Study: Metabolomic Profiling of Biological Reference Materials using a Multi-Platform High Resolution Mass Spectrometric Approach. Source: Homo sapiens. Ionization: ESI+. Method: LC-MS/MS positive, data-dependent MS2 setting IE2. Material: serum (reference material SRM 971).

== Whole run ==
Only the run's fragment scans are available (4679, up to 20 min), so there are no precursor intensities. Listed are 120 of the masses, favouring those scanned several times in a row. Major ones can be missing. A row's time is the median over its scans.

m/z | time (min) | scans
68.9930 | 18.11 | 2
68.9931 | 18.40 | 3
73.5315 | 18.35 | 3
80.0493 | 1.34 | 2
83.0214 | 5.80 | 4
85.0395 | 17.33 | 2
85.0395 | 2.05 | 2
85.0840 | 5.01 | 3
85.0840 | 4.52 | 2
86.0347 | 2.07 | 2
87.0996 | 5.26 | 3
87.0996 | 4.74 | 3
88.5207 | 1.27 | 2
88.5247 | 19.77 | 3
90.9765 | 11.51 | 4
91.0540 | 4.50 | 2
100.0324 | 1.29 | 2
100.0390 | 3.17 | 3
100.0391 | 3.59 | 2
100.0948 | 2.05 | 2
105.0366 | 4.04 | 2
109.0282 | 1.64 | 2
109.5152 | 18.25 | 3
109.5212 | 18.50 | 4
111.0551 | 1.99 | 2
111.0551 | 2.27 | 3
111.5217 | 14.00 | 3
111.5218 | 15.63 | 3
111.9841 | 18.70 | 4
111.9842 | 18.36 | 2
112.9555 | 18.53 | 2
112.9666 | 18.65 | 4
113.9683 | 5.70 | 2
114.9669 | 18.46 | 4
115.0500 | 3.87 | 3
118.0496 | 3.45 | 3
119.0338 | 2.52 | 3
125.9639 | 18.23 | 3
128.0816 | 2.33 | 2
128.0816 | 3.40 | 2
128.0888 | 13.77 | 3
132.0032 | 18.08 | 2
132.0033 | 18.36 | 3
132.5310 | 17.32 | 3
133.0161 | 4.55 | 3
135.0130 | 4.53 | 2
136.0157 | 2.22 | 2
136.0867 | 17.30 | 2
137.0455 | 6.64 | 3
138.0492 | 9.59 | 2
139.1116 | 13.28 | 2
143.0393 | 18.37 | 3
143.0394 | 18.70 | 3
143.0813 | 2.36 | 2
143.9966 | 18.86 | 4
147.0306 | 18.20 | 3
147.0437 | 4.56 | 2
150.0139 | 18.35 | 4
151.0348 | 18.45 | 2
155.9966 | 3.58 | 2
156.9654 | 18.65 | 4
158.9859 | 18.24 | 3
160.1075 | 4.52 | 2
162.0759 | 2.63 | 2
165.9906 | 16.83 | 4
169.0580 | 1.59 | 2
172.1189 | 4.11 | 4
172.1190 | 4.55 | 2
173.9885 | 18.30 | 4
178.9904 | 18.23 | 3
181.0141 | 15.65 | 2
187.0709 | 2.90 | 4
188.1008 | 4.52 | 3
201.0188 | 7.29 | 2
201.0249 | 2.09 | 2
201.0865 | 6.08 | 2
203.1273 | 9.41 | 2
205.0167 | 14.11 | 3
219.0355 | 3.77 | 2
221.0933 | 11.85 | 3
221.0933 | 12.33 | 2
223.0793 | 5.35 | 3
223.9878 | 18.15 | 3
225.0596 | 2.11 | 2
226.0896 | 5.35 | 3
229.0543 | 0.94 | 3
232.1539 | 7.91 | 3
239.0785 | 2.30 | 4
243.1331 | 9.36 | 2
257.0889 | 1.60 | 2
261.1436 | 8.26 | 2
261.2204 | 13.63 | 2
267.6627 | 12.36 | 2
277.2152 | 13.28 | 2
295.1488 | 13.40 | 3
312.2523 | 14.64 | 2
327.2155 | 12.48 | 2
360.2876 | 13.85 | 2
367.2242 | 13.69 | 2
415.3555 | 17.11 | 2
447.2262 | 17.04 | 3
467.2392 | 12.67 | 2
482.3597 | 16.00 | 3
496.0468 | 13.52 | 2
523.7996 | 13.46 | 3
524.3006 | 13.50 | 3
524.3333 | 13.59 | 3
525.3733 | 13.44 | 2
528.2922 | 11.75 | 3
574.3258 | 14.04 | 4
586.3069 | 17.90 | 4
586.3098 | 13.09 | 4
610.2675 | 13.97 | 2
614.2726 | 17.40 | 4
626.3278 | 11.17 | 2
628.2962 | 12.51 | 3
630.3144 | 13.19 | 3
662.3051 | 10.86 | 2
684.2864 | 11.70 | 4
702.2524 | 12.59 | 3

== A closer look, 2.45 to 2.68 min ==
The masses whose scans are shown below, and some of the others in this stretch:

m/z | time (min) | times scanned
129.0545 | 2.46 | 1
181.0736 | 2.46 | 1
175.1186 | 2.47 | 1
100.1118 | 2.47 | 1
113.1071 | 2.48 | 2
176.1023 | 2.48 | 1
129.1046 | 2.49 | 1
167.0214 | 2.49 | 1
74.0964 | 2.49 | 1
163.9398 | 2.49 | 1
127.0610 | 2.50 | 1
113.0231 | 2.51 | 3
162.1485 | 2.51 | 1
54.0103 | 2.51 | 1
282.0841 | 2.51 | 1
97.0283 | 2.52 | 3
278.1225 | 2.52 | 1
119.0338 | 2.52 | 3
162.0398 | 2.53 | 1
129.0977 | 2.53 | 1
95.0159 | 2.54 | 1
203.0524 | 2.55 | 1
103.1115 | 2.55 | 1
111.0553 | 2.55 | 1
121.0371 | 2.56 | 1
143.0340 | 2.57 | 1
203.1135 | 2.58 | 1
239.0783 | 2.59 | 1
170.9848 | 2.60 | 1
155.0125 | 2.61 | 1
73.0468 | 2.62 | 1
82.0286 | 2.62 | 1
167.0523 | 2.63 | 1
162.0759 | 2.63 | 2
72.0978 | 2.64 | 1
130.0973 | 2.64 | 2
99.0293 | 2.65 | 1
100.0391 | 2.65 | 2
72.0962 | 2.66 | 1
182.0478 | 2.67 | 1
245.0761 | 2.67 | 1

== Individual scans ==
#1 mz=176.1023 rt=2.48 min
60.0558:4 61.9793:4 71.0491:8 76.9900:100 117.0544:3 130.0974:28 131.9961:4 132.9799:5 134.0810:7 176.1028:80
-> Composition C6H14N3O3+; not identified further.

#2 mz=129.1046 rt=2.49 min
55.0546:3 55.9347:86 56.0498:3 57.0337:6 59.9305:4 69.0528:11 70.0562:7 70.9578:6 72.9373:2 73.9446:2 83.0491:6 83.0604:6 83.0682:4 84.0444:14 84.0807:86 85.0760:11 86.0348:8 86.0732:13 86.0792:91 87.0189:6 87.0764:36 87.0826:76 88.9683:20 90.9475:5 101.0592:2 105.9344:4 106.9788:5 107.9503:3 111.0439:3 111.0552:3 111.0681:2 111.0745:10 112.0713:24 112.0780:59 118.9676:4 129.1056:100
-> Mass differences fit NH3 to 112.0780.

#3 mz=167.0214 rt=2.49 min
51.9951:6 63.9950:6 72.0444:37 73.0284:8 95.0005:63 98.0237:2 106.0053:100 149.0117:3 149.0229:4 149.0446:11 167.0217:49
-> Best ion formula, uncertain: C4H8ClN2O3+. Confidence 0.66.
Ranked candidates for C4H7ClN2O3 [M+H]+:
O=C(O)CCNC(=O)NCl (in silico): 0.12
something else: 0.88
Peak formulas, by exact mass:
167.0217 precursor
106.0053 C3H5ClNO+ loss of CH3NO2
73.0284 C3H5O2+ loss of CH3ClN2O
72.0444 C3H6NO+ loss of CH2ClNO2
63.9950 CH3ClN+

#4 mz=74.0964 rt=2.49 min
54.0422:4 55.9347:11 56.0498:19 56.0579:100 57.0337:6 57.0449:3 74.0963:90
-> Composition C4H12N+; not identified further.

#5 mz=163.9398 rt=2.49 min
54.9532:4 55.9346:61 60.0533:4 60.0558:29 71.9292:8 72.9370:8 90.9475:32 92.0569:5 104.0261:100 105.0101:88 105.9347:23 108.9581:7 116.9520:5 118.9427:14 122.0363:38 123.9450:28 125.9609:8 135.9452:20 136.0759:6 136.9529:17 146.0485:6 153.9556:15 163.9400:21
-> Reads as iron adduct ion (FeC2H4O5+). Confidence 0.94.

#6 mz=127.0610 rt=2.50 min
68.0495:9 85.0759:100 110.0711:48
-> Best ion formula, uncertain: C4H7N4O+. Another ion of the same compound would help confirm this. Much of the strong signal is not assigned to this ion.

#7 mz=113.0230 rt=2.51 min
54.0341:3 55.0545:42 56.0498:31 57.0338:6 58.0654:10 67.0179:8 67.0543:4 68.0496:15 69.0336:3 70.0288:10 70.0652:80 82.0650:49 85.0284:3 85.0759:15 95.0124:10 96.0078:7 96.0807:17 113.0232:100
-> Mass differences fit H2O to 95.0124. Small ions: 95.0124 C5H3O2+, 67.0179 C4H3O+, 57.0338 C3H5O+.

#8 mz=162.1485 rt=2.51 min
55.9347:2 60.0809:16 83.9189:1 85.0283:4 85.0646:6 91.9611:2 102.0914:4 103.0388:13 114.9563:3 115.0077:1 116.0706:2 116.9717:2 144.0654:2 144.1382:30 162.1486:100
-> Best ion formula, uncertain: C8H20NO2+. Confidence 0.66.
Peak formulas, by exact mass:
162.1486 precursor
144.1382 C8H18NO+ loss of H2O
102.0914 C5H12NO+ loss of C3H8O
85.0646 C5H9O+
60.0809 C3H10N+

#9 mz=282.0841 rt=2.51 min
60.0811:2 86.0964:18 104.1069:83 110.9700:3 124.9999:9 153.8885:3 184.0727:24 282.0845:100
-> Small ions: 104.1069 C5H14NO+, 86.0964 C5H12N+. Often a marker: 104.1069 (choline); isomers are possible. Tentative formulas, best first: C8H17N3O6P+ 0.12.

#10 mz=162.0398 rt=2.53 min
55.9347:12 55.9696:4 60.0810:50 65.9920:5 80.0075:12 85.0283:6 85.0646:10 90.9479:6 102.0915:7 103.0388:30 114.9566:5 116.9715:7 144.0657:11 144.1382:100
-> Small ions: 103.0388 C4H7O3+, 85.0283 C4H5O2+.

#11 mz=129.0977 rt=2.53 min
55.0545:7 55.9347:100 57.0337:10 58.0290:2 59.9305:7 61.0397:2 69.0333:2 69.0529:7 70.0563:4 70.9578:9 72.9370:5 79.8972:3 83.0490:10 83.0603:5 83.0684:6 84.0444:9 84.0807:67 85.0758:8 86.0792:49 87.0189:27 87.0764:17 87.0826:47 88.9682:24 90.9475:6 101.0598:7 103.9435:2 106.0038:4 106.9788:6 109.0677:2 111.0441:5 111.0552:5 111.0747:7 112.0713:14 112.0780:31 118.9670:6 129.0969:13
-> Mass differences fit NH3 to 112.0713.

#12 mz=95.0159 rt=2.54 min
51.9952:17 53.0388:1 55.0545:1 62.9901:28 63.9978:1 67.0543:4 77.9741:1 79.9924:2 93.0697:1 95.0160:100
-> Composition C2H7O2S+; not identified further. Confidence 0.98.
Peak formulas, by exact mass:
95.0160 precursor
62.9901 CH3OS+ loss of CH4O

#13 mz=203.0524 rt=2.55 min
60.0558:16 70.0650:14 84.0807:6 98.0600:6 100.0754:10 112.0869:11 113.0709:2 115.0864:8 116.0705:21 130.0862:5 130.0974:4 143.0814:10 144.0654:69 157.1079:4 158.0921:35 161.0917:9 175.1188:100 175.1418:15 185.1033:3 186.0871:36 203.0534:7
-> Small ions: 98.0600 C5H8NO+.

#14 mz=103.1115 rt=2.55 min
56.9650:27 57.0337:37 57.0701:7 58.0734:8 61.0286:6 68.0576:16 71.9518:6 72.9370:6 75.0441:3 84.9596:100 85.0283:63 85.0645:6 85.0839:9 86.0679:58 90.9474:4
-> C6H15O+; most likely C6H14O as [M+H]+. No structure assigned. Much of the strong signal is not assigned to this ion.

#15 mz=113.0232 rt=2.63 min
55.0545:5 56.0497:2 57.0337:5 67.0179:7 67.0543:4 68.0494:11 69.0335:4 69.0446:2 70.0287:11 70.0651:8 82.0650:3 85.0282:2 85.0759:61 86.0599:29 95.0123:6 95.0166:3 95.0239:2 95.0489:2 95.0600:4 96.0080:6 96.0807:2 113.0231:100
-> Mass differences fit CH2O2 to 67.0179. Small ions: 95.0123 C5H3O2+, 69.0335 C4H5O+, 67.0179 C4H3O+, 57.0337 C3H5O+.

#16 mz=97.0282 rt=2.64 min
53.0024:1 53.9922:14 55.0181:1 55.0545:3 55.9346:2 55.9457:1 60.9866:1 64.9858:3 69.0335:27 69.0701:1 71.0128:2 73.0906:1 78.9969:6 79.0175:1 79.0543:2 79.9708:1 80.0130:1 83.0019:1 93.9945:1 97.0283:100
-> Best ion formula, uncertain: C5H5O2+. Confidence 0.51.
Ranked candidates for C5H4O2 [M+H]+:
4-Pyrone, O=c1ccocc1: 0.35
something else: 0.65
Peak formulas, by exact mass:
97.0283 precursor
71.0128 C3H3O2+ loss of C2H2
69.0335 C4H5O+ loss of CO
53.0024 C3HO+ loss of C2H4O

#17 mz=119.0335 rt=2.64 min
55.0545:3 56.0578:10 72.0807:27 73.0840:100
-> Composition C4H7O4+; not identified further. This scan alone may not settle the call. Much of the strong signal is not assigned to this ion.

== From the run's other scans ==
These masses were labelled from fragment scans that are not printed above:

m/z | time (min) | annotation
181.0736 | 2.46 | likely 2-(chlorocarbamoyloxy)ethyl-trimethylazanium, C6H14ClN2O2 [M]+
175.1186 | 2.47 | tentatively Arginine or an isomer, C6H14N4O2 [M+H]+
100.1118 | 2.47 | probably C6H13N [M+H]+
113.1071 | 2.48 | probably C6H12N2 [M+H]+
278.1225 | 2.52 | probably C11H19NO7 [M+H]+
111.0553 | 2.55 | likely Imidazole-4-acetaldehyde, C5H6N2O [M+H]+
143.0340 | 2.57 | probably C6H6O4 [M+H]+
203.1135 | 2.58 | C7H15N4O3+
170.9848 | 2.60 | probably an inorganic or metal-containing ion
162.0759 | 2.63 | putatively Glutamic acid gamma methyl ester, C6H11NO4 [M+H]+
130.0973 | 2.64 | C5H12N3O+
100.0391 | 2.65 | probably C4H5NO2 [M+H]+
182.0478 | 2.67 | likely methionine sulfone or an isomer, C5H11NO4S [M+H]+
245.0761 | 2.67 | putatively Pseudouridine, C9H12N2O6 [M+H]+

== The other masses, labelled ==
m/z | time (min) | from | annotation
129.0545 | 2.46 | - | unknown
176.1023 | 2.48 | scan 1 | probably C6H14N3O3+
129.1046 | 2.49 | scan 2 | unknown
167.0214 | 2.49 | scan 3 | tentatively C4H8ClN2O3+
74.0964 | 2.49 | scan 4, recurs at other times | probably C4H12N+ (perhaps background, or a peak's tail)
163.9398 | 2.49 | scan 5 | probably an iron adduct ion
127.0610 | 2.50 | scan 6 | tentatively C4H7N4O+ (the spectrum may be mixed)
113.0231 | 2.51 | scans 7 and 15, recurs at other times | unknown (perhaps background, or a peak's tail)
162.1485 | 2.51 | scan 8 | tentatively C8H20NO2+
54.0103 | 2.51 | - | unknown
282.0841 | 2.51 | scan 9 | unknown
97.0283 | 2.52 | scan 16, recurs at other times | tentatively C5H5O2+ (perhaps background, or a peak's tail)
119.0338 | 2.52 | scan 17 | probably C4H7O4+ (the spectrum may be mixed)
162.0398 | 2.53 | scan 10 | unknown
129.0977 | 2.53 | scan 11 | unknown
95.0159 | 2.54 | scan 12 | C2H7O2S+
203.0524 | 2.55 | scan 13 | unknown
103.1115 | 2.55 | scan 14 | probably C6H14O [M+H]+ (the spectrum may be mixed)
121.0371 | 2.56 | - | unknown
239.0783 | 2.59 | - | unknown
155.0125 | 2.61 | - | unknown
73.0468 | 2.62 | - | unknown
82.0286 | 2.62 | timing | probably [M+H-H2O]+ of the molecule that gives 100.0391 (C4H5NO2)
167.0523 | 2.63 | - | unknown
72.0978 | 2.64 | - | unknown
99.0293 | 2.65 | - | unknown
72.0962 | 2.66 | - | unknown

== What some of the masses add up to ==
- At 2.65 min, 2 masses probably come from one molecule, C4H5NO2: 100.0391 [M+H]+ and 82.0286 [M+H-H2O]+.